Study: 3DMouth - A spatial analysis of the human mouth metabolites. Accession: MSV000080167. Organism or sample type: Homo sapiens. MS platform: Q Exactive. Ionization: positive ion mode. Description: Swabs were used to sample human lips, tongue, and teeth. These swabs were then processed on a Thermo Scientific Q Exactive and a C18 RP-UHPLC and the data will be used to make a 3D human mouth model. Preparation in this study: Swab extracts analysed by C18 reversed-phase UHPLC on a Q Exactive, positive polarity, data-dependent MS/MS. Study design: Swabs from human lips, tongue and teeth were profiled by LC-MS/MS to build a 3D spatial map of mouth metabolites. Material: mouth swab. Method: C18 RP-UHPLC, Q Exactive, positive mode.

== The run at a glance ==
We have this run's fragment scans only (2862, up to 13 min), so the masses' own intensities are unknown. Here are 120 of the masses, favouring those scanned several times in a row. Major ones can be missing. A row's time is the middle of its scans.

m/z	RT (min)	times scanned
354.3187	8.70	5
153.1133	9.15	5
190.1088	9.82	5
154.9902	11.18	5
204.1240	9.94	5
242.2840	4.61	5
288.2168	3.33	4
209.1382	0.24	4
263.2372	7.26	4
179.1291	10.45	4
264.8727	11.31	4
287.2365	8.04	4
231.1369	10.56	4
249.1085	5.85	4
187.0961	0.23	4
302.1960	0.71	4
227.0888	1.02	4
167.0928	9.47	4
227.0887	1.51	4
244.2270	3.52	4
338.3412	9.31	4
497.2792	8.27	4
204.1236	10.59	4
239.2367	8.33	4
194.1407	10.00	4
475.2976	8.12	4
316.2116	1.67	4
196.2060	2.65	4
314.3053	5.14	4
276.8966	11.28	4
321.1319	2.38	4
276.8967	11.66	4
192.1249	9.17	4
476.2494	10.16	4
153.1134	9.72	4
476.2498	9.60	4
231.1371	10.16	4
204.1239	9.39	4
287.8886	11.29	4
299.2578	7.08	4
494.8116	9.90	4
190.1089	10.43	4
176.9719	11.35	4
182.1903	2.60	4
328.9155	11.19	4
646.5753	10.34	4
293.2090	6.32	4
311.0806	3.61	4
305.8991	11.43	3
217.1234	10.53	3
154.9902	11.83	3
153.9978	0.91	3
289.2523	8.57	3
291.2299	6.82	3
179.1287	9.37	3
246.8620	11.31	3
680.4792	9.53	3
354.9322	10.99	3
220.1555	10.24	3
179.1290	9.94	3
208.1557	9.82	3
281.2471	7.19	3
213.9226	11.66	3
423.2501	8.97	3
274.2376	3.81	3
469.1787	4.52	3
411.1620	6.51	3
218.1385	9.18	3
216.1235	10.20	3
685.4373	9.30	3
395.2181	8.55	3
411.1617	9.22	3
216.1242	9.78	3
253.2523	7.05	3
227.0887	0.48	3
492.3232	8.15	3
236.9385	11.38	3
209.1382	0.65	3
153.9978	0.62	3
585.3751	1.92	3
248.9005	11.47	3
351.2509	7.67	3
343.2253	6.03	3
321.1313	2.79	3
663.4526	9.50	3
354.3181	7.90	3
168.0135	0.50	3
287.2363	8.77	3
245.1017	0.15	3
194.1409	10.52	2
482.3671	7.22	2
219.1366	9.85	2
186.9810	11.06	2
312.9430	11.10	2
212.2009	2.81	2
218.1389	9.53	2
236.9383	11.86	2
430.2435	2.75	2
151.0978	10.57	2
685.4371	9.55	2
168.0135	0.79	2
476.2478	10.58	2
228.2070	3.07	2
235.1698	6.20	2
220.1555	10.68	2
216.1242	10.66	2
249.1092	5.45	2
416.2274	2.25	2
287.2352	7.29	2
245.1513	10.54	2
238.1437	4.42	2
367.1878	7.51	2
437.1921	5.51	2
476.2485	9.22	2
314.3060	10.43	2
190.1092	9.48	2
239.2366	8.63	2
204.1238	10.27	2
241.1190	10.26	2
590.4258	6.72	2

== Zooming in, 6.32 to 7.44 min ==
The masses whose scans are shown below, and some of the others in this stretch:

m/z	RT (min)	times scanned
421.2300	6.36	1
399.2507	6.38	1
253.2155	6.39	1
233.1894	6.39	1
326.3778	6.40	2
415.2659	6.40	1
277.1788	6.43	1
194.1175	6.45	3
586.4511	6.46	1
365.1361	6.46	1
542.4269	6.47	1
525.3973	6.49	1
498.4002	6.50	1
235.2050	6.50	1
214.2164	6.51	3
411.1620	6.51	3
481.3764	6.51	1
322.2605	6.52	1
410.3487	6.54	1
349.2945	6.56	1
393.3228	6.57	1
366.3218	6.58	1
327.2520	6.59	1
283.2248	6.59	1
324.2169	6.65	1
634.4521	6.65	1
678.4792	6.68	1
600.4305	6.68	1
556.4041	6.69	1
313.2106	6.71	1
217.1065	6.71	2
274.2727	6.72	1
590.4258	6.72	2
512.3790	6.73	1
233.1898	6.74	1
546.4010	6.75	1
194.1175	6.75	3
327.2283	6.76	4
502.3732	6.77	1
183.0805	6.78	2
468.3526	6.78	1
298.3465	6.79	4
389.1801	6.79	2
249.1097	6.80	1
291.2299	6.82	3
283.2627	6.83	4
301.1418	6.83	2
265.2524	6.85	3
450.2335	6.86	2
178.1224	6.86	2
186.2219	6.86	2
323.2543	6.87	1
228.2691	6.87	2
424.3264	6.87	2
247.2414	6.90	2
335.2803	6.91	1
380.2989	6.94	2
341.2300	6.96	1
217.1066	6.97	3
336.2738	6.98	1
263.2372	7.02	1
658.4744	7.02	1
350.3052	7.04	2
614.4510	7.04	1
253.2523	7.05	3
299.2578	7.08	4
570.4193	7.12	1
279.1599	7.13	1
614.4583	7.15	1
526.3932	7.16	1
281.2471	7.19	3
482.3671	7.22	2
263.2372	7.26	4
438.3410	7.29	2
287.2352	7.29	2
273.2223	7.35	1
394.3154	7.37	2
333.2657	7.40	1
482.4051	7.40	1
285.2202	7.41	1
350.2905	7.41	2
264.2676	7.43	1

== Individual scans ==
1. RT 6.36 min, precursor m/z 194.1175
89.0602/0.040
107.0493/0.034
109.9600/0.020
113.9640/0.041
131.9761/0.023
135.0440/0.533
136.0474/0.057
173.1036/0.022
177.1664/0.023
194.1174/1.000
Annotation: Composition C11H16NO2+; not identified further.
Assigned peaks: 107.0493 C7H7O+ (loss of C4H9NO); 135.0440 C8H7O2+ (loss of C3H9N); 194.1174 C11H16NO2+ (precursor)

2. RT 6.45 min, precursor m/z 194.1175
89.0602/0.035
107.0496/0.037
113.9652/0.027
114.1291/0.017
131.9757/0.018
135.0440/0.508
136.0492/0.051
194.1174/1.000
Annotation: Composition C11H16NO2+; not identified further.
Assigned peaks: 107.0496 C7H7O+ (loss of C4H9NO); 135.0440 C8H7O2+ (loss of C3H9N); 194.1174 C11H16NO2+ (precursor)

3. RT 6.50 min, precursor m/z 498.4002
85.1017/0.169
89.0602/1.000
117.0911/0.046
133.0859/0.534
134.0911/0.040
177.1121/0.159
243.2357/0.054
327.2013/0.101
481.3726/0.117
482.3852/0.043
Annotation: Tentatively CCCCCCCCCCCOCCOCCOCCOCCOCCOCCOCCO or a related isomer (C25H52O8, [M+NH4]+). Class: Organooxygen compounds.
Assigned peaks: 85.1017 C6H13+; 89.0602 C4H9O2+; 117.0911 C6H13O2+; 133.0859 C6H13O3+; 177.1121 C8H17O4+; 327.2013 C14H31O8+; 481.3726 C25H53O8+ (loss of NH3)

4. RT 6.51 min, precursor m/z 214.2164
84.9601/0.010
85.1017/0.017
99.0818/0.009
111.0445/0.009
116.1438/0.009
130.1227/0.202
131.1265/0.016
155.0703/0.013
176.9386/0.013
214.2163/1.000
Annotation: C13H28NO+; most likely C13H27NO as [M+H]+. No structure assigned.
Assigned peaks: 85.1017 C6H13+; 99.0818 C6H11O+; 116.1438 C7H18N+ (loss of C6H10O); 130.1227 C7H16NO+ (loss of C6H12); 214.2163 C13H28NO+ (precursor)

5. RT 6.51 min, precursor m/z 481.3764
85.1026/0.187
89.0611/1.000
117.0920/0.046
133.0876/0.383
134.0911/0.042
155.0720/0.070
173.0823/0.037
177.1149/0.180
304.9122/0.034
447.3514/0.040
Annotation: Appears at about the same time as scan 3, and the two masses fit one molecule, C25H52O8, as [M+NH4]+ there and [M+H]+ here. So this ion is probably C25H53O8+.
Assigned peaks: 85.1026 C6H13+; 89.0611 C4H9O2+; 117.0920 C6H13O2+; 133.0876 C6H13O3+; 155.0720 C8H11O3+

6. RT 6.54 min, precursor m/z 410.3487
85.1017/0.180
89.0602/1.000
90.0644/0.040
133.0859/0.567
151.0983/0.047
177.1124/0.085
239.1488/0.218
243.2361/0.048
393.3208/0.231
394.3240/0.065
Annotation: Tentatively 2-[2-[2-[2-(2-undecoxyethoxy)ethoxy]ethoxy]ethoxy]ethanol, CCCCCCCCCCCOCCOCCOCCOCCOCCO or a related isomer (C21H44O6, [M+NH4]+). Class: Organooxygen compounds.
Assigned peaks: 85.1017 C6H13+; 151.0983 C6H15O4+; 239.1488 C10H23O6+; 393.3208 C21H45O6+ (loss of NH3)

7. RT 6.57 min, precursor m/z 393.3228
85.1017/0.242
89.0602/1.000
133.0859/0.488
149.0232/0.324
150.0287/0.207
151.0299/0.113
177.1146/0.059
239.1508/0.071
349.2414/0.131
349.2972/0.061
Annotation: Comes out with scan 6, and together they fit one molecule, C21H44O6, as [M+NH4]+ there and [M+H]+ here. That would make the ion C21H45O6+.
Candidates for C21H44O6 [M+H]+, with the chance of each: 2-[2-[2-[2-(2-undecoxyethoxy)ethoxy]ethoxy]ethoxy]ethanol, CCCCCCCCCCCOCCOCCOCCOCCOCCO: 0.51; CCCCCCCCC(C)COCCOCCOCCOCCOCCO: 0.04; CCCCCCCC(C)CCOCCOCCOCCOCCOCCO: 0.03; CCCCCCC(C)CCCOCCOCCOCCOCCOCCO: 0.03; something else: 0.39
Assigned peaks: 85.1017 C6H13+; 239.1508 C10H23O6+; 349.2972 C19H41O5+ (loss of C2H4O)

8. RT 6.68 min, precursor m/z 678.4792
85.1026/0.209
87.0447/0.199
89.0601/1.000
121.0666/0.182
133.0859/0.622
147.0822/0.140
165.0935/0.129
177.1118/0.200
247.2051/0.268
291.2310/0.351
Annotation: Tentatively CCCCCCCCCc1ccc(OCCOCCOCCOCCOCCOCCOCCOCCOCCOCCO)cc1 or a related isomer (C35H64O11, [M+NH4]+). Class: Phenol ethers.
Candidates for C35H64O11 [M+NH4]+, with the chance of each: CCCCCCCCCc1ccc(OCCOCCOCCOCCOCCOCCOCCOCCOCCOCCO)cc1: 0.18; CCCCCCC(C)(C)c1ccc(OCCOCCOCCOCCOCCOCCOCCOCCOCCOCCO)cc1: 0.14; CC(C)CC(C)CC(C)c1ccc(OCCOCCOCCOCCOCCOCCOCCOCCOCCOCCO)cc1: 0.06; something else: 0.62
Assigned peaks: 85.1026 C6H13+; 87.0447 C4H7O2+; 89.0601 C4H9O2+; 121.0666 C8H9O+; 133.0859 C6H13O3+; 147.0822 C10H11O+; 177.1118 C8H17O4+; 247.2051 C17H27O+; 291.2310 C19H31O2+

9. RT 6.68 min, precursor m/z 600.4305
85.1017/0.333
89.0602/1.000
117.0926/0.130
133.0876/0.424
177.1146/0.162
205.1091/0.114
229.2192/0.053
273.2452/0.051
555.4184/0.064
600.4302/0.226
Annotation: C29H62NO11+; most likely C29H58O11 as [M+NH4]+. No structure assigned. This scan alone may not settle the call.
Candidates for C29H58O11 [M+NH4]+, with the chance of each: CCCCCCCCCCCOCCOCCOCCOCCOCCOCCOCCOCCOCC(=O)O (in silico): 0.12; CCCCCCCCCCC(=O)OCCOCCOCCOCCOCCOCCOCCOCCOCCO (in silico): 0.03; something else: 0.85
Assigned peaks: 85.1017 C6H13+; 89.0602 C4H9O2+; 117.0926 C6H13O2+; 133.0876 C6H13O3+; 177.1146 C11H15NO+•; 205.1091 C9H17O5+; 273.2452 C16H33O3+; 600.4302 C29H62NO11+ (precursor)

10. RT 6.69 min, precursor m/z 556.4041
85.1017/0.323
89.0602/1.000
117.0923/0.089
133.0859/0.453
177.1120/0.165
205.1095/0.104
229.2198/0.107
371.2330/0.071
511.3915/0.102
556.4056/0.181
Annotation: Best ion formula, uncertain: C27H58NO10+. This scan alone may not settle the call.
Candidates for C27H54O10 [M+NH4]+, with the chance of each: CCCCCCCCCCCOCCOCCOCCOCCOCCOCCOCCOCC(=O)O: 0.28; something else: 0.72
Assigned peaks: 85.1017 C6H13+; 89.0602 C4H9O2+; 117.0923 C6H13O2+; 133.0859 C6H13O3+; 177.1120 C8H17O4+; 205.1095 C9H17O5+; 556.4056 C27H58NO10+ (precursor)

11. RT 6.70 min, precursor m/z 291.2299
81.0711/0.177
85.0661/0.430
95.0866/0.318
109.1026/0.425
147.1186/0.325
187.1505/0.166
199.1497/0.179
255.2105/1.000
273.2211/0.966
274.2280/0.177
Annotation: Formula candidates: C19H31O2+, score 0.86. Assuming C19H31O2+: fragment formulas: 273.2211 C19H29O+, 255.2105 C19H27+, 147.1186 C11H15+, 109.1026 C8H13+, 95.0866 C7H11+, 85.0661 C5H9O+, 81.0711 C6H9+. Mass differences fit H2O to 273.2211, 2 H2O to 255.2105.

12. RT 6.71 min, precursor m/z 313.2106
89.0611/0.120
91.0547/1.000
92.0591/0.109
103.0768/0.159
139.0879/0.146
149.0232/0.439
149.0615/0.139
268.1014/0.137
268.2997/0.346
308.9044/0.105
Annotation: Small ions: 103.0768 C5H11O2+, 91.0547 C7H7+, 89.0611 C4H9O2+.

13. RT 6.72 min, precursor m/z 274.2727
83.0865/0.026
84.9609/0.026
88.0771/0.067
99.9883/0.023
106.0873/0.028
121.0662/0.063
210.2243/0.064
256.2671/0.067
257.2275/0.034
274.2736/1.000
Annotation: Best ion formula, uncertain: C16H36NO2+. This scan alone may not settle the call.

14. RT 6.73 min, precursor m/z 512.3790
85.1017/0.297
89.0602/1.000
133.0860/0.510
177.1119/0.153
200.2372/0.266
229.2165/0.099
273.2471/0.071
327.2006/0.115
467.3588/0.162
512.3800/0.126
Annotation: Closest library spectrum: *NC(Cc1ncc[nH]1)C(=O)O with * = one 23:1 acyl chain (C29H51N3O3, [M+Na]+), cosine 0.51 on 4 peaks; too weak to name it. Formula candidates: C25H54NO9+, score 0.40. Mass differences fit CH3NO to 467.3588. Small ions: 89.0602 C4H9O2+, 85.1017 C6H13+.

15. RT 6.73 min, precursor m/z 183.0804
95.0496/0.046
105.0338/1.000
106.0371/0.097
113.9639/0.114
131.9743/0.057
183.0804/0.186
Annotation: C13H10O, seen as [M+H]+; assigned to Benzophenone, O=C(c1ccccc1)c1ccccc1. Class: Benzene and substituted derivatives.
Candidates for C13H10O [M+H]+, with the chance of each: Benzophenone, O=C(c1ccccc1)c1ccccc1: 0.95; something else: 0.05
Assigned peaks: 95.0496 C6H7O+ (loss of C7H4); 105.0338 C7H5O+ benzoyl; 183.0804 C13H11O+ (precursor)

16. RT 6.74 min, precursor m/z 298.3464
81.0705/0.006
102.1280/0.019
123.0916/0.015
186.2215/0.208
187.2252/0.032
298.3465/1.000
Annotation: Composition C20H44N+; not identified further. Class: Organonitrogen compounds.
Assigned peaks: 102.1280 C6H16N+; 186.2215 C12H28N+; 298.3465 C20H44N+ (precursor)

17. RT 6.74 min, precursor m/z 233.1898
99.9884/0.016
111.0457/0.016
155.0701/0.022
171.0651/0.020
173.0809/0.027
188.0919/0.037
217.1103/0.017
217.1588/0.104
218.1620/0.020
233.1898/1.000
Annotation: Best ion formula, uncertain: C16H25O+. This scan alone may not settle the call.

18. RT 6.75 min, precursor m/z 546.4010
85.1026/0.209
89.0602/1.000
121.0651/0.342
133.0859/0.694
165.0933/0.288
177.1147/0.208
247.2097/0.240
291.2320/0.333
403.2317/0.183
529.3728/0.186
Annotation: Composition C29H56NO8+; not identified further. Class: Benzene and substituted derivatives.
Assigned peaks: 85.1026 C6H13+; 121.0651 C8H9O+; 291.2320 C19H31O2+; 403.2317 C20H35O8+; 529.3728 C29H53O8+ (loss of NH3)

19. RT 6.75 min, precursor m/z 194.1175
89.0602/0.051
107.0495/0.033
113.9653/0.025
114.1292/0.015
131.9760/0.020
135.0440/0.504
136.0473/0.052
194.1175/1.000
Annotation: Composition C11H16NO2+; not identified further.
Assigned peaks: 107.0495 C7H7O+ (loss of C4H9NO); 135.0440 C8H7O2+ (loss of C3H9N); 194.1175 C11H16NO2+ (precursor)

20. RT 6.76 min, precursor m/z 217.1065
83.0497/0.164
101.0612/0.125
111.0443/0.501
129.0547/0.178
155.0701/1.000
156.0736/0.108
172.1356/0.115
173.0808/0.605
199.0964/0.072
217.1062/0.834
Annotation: Composition C10H17O5+; not identified further.
Assigned peaks: 83.0497 C5H7O+; 101.0612 C5H9O2+; 111.0443 C6H7O2+; 129.0547 C6H9O3+ (loss of C4H8O2); 155.0701 C8H11O3+ (loss of C2H6O2); 173.0808 C8H13O4+ (loss of C2H4O); 199.0964 C10H15O4+ (loss of H2O); 217.1062 C10H17O5+ (precursor)

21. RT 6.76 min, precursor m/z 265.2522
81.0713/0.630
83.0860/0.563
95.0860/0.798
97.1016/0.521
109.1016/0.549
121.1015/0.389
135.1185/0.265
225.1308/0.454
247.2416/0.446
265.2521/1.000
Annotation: Composition C18H33O+; not identified further.
Assigned peaks: 81.0713 C6H9+; 83.0860 C6H11+; 95.0860 C7H11+; 97.1016 C7H13+; 109.1016 C8H13+; 121.1015 C9H13+; 135.1185 C10H15+; 247.2416 C18H31+ (loss of H2O); 265.2521 C18H33O+ (precursor)

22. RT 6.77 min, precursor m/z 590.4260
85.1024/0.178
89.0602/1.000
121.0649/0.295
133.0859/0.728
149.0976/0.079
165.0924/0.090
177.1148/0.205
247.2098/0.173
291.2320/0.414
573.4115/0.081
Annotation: Composition C31H60NO9+; not identified further. Class: Phenol ethers.
Assigned peaks: 85.1024 C6H13+; 121.0649 C8H9O+; 149.0976 C10H13O+; 165.0924 C10H13O2+; 291.2320 C19H31O2+

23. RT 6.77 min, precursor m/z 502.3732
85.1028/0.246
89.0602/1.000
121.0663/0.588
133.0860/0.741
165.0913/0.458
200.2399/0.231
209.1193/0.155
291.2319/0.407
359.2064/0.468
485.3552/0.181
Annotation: C27H52NO7+; most likely C27H48O7 as [M+NH4]+. No structure assigned. Class: Benzene and substituted derivatives.
Candidates for C27H48O7 [M+NH4]+, with the chance of each: CCCCCCC(C)(C)c1ccc(OCCOCCOCCOCCOCCOCCO)cc1: 0.21; CCCCCCCCCc1ccc(OCCOCCOCCOCCOCCOCCO)cc1: 0.14; something else: 0.65
Assigned peaks: 85.1028 C6H13+; 121.0663 C8H9O+; 165.0913 C10H13O2+; 209.1193 C12H17O3+; 359.2064 C18H31O7+

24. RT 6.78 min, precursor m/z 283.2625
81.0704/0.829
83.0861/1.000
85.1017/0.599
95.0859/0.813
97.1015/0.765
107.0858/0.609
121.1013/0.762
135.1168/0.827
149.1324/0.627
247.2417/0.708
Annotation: Composition C18H35O2+; not identified further.
Assigned peaks: 81.0704 C6H9+; 83.0861 C6H11+; 85.1017 C6H13+; 95.0859 C7H11+; 97.1015 C7H13+; 107.0858 C8H11+; 121.1013 C9H13+; 135.1168 C10H15+; 149.1324 C11H17+; 247.2417 C18H31+ (loss of 2 H2O)

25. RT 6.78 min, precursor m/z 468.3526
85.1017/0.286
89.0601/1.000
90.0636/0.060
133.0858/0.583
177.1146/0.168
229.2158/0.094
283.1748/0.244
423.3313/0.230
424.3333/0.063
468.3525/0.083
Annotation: Formula candidates: C23H50NO8+, score 0.35. Mass differences fit CH3NO to 423.3313. Small ions: 89.0601 C4H9O2+, 85.1017 C6H13+.

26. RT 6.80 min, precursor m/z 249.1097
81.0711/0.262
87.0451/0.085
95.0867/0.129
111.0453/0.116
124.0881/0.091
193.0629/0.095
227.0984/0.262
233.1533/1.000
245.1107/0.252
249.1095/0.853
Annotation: Small ions: 111.0453 C6H7O2+, 95.0867 C7H11+, 87.0451 C4H7O2+, 81.0711 C6H9+.

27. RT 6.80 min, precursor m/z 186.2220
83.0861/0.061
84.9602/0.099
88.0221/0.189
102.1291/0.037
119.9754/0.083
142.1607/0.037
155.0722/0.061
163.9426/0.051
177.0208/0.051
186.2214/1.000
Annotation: Composition C12H28N+; not identified further. May be an in-source fragment.

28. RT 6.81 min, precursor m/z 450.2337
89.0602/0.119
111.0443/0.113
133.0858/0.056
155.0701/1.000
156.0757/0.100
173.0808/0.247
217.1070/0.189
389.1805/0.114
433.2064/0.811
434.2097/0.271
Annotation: Likely 1,4,7,14,17,20-hexaoxacyclohexacosane-8,13,21,26-tetrone, O=C1CCCCC(=O)OCCOCCOC(=O)CCCCC(=O)OCCOCCO1 (C20H32O10, [M+NH4]+). Class: Carboxylic acids and derivatives.
Candidates for C20H32O10 [M+NH4]+, with the chance of each: 1,4,7,14,17,20-hexaoxacyclohexacosane-8,13,21,26-tetrone, O=C1CCCCC(=O)OCCOCCOC(=O)CCCCC(=O)OCCOCCO1: 0.74; something else: 0.26
Assigned peaks: 89.0602 C4H9O2+; 111.0443 C6H7O2+; 133.0858 C6H13O3+; 155.0701 C8H11O3+; 173.0808 C8H13O4+; 217.1070 C10H17O5+; 389.1805 C18H29O9+ (loss of C2H7NO); 433.2064 C20H33O10+ (loss of NH3)

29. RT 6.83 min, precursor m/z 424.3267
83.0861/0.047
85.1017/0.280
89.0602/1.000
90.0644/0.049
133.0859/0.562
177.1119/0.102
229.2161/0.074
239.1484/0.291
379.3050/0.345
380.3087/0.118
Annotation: Best ion formula, uncertain: C21H46NO7+.
Candidates for C21H42O7 [M+NH4]+, with the chance of each: CCCCCCCCCCOCCOCCOCCOCCOCCOC=O (in silico): 0.13; something else: 0.87
Assigned peaks: 83.0861 C6H11+; 85.1017 C6H13+; 89.0602 C4H9O2+; 133.0859 C6H13O3+; 177.1119 C8H17O4+; 229.2161 C14H29O2+; 239.1484 C10H23O6+; 379.3050 C20H43O6+ (loss of CH3NO)

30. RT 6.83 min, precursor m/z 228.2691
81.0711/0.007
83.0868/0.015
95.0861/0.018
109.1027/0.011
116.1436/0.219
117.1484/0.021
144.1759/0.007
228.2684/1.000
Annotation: Composition C15H34N+; not identified further. Class: Organonitrogen compounds.
Assigned peaks: 83.0868 C6H11+; 116.1436 C7H18N+; 228.2684 C15H34N+ (precursor)

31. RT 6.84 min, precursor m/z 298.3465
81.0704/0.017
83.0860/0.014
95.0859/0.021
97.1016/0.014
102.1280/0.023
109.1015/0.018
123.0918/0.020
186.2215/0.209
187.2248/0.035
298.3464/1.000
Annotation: Composition C20H44N+; not identified further. Class: Organonitrogen compounds.
Assigned peaks: 83.0860 C6H11+; 97.1016 C7H13+; 102.1280 C6H16N+; 186.2215 C12H28N+; 298.3464 C20H44N+ (precursor)

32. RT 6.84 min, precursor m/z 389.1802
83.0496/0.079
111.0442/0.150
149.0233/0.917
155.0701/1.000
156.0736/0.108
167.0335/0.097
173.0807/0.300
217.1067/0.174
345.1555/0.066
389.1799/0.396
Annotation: Tentatively 1,4,7,14,17-pentaoxacyclotricosane-8,13,18,23-tetrone, O=C1CCCCC(=O)OCCOC(=O)CCCCC(=O)OCCOCCO1 (C18H28O9, [M+H]+).
Candidates for C18H28O9 [M+H]+, with the chance of each: 1,4,7,14,17-pentaoxacyclotricosane-8,13,18,23-tetrone, O=C1CCCCC(=O)OCCOC(=O)CCCCC(=O)OCCOCCO1: 0.65; something else: 0.35
Assigned peaks: 83.0496 C5H7O+; 111.0442 C6H7O2+; 149.0233 C8H5O3+; 155.0701 C8H11O3+; 167.0335 C8H7O4+; 173.0807 C8H13O4+; 217.1067 C10H17O5+; 345.1555 C16H25O8+ (loss of C2H4O); 389.1799 C18H29O9+ (precursor)

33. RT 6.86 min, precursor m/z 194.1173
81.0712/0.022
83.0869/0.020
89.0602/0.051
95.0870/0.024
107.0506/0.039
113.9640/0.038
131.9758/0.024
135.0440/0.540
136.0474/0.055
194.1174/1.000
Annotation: Composition C11H16NO2+; not identified further.
Assigned peaks: 81.0712 C6H9+; 95.0870 C7H11+ (loss of C4H5NO2); 107.0506 C7H7O+ (loss of C4H9NO); 135.0440 C8H7O2+ (loss of C3H9N); 194.1174 C11H16NO2+ (precursor)

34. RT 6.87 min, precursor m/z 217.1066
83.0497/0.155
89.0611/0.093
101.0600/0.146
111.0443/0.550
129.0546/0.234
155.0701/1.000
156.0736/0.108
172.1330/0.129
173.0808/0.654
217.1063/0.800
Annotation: Composition C10H17O5+; not identified further.
Assigned peaks: 83.0497 C5H7O+; 89.0611 C4H9O2+; 101.0600 C5H9O2+; 111.0443 C6H7O2+; 129.0546 C6H9O3+ (loss of C4H8O2); 155.0701 C8H11O3+ (loss of C2H6O2); 173.0808 C8H13O4+ (loss of C2H4O); 217.1063 C10H17O5+ (precursor)

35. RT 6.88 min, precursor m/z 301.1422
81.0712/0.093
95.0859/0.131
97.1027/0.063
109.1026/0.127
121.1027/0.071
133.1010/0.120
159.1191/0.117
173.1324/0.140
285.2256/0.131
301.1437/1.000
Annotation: C16H22NaO4+; most likely C16H22O4 as [M+Na]+. No structure assigned.
Assigned peaks: 81.0712 C6H9+; 95.0859 C7H11+; 97.1027 C7H13+; 109.1026 C8H13+; 121.1027 C9H13+; 133.1010 C10H13+; 173.1324 C13H17+; 301.1437 C16H22NaO4+ (precursor)

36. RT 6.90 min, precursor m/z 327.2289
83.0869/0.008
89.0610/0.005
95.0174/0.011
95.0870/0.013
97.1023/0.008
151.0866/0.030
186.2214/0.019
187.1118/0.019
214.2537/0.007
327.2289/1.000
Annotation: Best ion formula, uncertain: C20H32NaO2+. This scan alone may not settle the call.

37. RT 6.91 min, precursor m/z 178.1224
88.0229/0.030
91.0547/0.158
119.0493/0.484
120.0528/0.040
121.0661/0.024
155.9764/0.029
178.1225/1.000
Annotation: Composition C11H16NO+; not identified further. This scan alone may not settle the call.
Assigned peaks: 91.0547 C7H7+ (loss of C4H9NO); 119.0493 C8H7O+ (loss of C3H9N); 121.0661 C8H9O+ (loss of C3H7N); 178.1225 C11H16NO+ (precursor)

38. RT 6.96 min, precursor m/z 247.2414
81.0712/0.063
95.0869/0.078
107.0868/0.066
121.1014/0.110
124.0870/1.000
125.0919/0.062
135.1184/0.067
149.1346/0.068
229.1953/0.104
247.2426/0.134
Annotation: Composition C18H31+; not identified further. This scan alone may not settle the call. Much of the strong signal is not assigned to this ion.

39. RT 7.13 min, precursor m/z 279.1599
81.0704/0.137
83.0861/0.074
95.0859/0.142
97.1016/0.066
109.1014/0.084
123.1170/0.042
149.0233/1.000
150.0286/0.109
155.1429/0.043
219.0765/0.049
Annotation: [M+H]+ of C16H22O4. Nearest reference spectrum Dibutyl phthalate, CCCCOC(=O)c1ccccc1C(=O)OCCCC; the fit is partial, so an isomer is as likely. Belongs to Benzene and substituted derivatives.
Assigned peaks: 81.0704 C6H9+; 95.0859 C7H11+; 109.1014 C8H13+; 123.1170 C9H15+; 149.0233 C8H5O3+

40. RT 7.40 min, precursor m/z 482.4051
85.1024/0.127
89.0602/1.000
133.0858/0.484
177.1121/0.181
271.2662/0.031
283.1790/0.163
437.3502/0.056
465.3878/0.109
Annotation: C25H56NO7+; most likely C25H52O7 as [M+NH4]+. No structure assigned. Class: Organooxygen compounds.
Assigned peaks: 85.1024 C6H13+; 437.3502 C23H49O7+ (loss of C2H7N)

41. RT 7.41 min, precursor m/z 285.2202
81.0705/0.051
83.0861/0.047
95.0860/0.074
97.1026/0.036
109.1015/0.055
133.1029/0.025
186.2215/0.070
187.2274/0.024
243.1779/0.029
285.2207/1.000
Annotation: Composition C18H30NaO+; not identified further. Another ion of the same compound would help confirm this.
Assigned peaks: 81.0705 C6H9+; 83.0861 C6H11+; 95.0860 C7H11+; 97.1026 C7H13+; 109.1015 C8H13+; 133.1029 C10H13+; 285.2207 C18H30NaO+ (precursor)

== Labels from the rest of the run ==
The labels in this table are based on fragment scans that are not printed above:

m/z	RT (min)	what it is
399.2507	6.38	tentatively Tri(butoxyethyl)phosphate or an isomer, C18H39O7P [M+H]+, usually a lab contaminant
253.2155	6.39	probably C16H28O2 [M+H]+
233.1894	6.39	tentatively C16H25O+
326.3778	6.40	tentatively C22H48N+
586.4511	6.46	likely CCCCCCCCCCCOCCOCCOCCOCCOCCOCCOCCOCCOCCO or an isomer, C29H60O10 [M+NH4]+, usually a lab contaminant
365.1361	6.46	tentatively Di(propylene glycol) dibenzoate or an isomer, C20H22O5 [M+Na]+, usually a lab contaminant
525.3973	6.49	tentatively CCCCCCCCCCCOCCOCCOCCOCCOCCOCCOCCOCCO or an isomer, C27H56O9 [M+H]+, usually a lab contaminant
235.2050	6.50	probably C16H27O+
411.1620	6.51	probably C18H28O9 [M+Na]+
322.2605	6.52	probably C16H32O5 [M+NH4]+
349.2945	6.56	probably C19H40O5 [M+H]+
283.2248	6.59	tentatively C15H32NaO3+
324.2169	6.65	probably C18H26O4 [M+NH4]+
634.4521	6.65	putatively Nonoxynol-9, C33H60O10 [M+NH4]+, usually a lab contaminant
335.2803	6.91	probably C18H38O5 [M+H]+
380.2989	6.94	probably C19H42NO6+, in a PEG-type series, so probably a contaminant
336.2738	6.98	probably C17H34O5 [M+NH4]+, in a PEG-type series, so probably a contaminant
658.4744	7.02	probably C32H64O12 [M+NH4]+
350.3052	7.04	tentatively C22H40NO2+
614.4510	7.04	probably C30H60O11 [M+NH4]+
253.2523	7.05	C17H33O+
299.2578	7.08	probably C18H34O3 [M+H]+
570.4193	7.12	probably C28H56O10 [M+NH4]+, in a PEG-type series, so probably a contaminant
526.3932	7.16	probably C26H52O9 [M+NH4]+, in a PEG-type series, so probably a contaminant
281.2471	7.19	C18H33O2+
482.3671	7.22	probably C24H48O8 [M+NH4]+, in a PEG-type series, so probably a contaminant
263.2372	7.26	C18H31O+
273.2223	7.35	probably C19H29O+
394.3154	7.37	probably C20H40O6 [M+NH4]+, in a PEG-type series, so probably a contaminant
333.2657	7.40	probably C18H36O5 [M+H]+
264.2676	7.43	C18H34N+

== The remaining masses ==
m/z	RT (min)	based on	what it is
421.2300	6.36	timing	probably [M+Na]+ of the molecule that gives 399.2507 (tentatively Tri(butoxyethyl)phosphate or an isomer), usually a lab contaminant
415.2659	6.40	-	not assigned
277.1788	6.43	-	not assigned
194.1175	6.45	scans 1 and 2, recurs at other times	C11H16NO2+ (perhaps background, or a peak's tail)
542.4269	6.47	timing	probably [M+NH4]+ of the molecule that gives 525.3973 (tentatively CCCCCCCCCCCOCCOCCOCCOCCOCCOCCOCCOCCO or an isomer), usually a lab contaminant
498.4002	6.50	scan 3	tentatively CCCCCCCCCCCOCCOCCOCCOCCOCCOCCOCCO or an isomer, C25H52O8 [M+NH4]+, usually a lab contaminant
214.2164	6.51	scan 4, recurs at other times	probably C13H27NO [M+H]+ (perhaps background, or a peak's tail)
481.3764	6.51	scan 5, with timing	probably [M+H]+ of the molecule that gives 498.4002 (tentatively CCCCCCCCCCCOCCOCCOCCOCCOCCOCCOCCO or an isomer), usually a lab contaminant
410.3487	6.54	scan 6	tentatively 2-[2-[2-[2-(2-undecoxyethoxy)ethoxy]ethoxy]ethoxy]ethanol or an isomer, C21H44O6 [M+NH4]+, usually a lab contaminant
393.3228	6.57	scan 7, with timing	probably [M+H]+ of the molecule that gives 410.3487 (C21H44O6), usually a lab contaminant
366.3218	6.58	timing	probably [M+NH4]+ of the molecule that gives 349.2945 (C19H40O5)
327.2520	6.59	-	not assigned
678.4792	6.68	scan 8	tentatively CCCCCCCCCc1ccc(OCCOCCOCCOCCOCCOCCOCCOCCOCCOCCO)cc1 or an isomer, C35H64O11 [M+NH4]+, usually a lab contaminant
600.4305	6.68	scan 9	probably C29H58O11 [M+NH4]+, in a PEG-type series, so probably a contaminant
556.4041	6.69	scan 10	tentatively C27H58NO10+, in a PEG-type series, so probably a contaminant
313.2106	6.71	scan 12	not assigned
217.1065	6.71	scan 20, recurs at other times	C10H17O5+ (perhaps background, or a peak's tail)
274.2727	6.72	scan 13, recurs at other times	tentatively C16H36NO2+ (perhaps background, or a peak's tail)
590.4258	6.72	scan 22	C31H60NO9+, in a PEG-type series, so probably a contaminant
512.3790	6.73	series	likely a PEG-type polymer or detergent, one of a series with steps of C2H4O
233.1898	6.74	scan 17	tentatively C16H25O+
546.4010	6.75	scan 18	C29H56NO8+, in a PEG-type series, so probably a contaminant
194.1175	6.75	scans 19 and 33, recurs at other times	C11H16NO2+ (perhaps background, or a peak's tail)
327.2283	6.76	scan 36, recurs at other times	tentatively C20H32NaO2+ (perhaps background, or a peak's tail)
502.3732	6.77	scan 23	probably C27H48O7 [M+NH4]+, in a PEG-type series, so probably a contaminant
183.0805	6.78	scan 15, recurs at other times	Benzophenone, C13H10O [M+H]+, usually a lab contaminant (perhaps background, or a peak's tail)
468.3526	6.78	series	likely a PEG-type polymer or detergent, one of a series with steps of C2H4O
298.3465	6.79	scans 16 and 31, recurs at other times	C20H44N+ (perhaps background, or a peak's tail)
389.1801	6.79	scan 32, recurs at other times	tentatively 1,4,7,14,17-pentaoxacyclotricosane-8,13,18,23-tetrone, C18H28O9 [M+H]+, usually a lab contaminant (perhaps background, or a peak's tail)
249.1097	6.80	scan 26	not assigned
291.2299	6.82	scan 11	not assigned
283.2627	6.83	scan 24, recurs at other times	C18H35O2+ (perhaps background, or a peak's tail)
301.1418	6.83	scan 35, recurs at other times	probably C16H22O4 [M+Na]+ (perhaps background, or a peak's tail)
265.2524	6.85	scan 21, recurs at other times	C18H33O+ (perhaps background, or a peak's tail)
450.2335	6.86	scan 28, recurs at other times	likely 1,4,7,14,17,20-hexaoxacyclohexacosane-8,13,21,26-tetrone, C20H32O10 [M+NH4]+, usually a lab contaminant (perhaps background, or a peak's tail)
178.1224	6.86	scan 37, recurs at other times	probably C11H16NO+ (perhaps background, or a peak's tail)
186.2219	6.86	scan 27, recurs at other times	probably C12H28N+ (perhaps background, or a peak's tail)
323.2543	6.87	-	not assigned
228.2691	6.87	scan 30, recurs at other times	C15H34N+ (perhaps background, or a peak's tail)
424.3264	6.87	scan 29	tentatively C21H46NO7+, in a PEG-type series, so probably a contaminant
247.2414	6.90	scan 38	probably C18H31+ (the spectrum may be mixed)
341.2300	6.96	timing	probably [M+Na]+ of the molecule that gives 336.2738 (C17H34O5), in a PEG-type series, so probably a contaminant
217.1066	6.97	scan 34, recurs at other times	C10H17O5+ (perhaps background, or a peak's tail)
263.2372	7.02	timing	probably [M+H-2H2O]+ of the molecule that gives 299.2578 (C18H34O3)
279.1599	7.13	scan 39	tentatively Dibutyl phthalate or an isomer, C16H22O4 [M+H]+, usually a lab contaminant
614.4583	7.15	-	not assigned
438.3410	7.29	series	likely a PEG-type polymer or detergent, one of a series with steps of C2H4O
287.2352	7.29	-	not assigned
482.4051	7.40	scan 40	probably C25H52O7 [M+NH4]+
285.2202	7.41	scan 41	probably C18H30NaO+
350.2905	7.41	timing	probably [M+NH4]+ of the molecule that gives 333.2657 (C18H36O5)

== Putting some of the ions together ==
- At 6.38 min, 2 masses probably come from one molecule, tentatively Tri(butoxyethyl)phosphate or an isomer (C18H39O7P), usually a lab contaminant: 399.2507 [M+H]+ and 421.2300 [M+Na]+.
- At 6.49 min, 2 masses probably come from one molecule, tentatively CCCCCCCCCCCOCCOCCOCCOCCOCCOCCOCCOCCO or an isomer (C27H56O9), usually a lab contaminant: 525.3973 [M+H]+ and 542.4269 [M+NH4]+.
- At 6.50 min, 2 masses probably come from one molecule, tentatively CCCCCCCCCCCOCCOCCOCCOCCOCCOCCOCCO or an isomer (C25H52O8), usually a lab contaminant: 498.4002 [M+NH4]+ and 481.3764 [M+H]+.
- At 6.54 min, 2 masses probably come from one molecule, tentatively 2-[2-[2-[2-(2-undecoxyethoxy)ethoxy]ethoxy]ethoxy]ethanol or an isomer (C21H44O6), usually a lab contaminant: 410.3487 [M+NH4]+ and 393.3228 [M+H]+.
- At 6.56 min, 2 masses probably come from one molecule, C19H40O5: 349.2945 [M+H]+ and 366.3218 [M+NH4]+.
- At 6.98 min, 2 masses probably come from one molecule, C17H34O5, in a PEG-type series, so probably a contaminant: 336.2738 [M+NH4]+ and 341.2300 [M+Na]+.
- At 7.08 min, 2 masses probably come from one molecule, C18H34O3: 299.2578 [M+H]+ and 263.2372 [M+H-2H2O]+.
- At 7.40 min, 2 masses probably come from one molecule, C18H36O5: 333.2657 [M+H]+ and 350.2905 [M+NH4]+.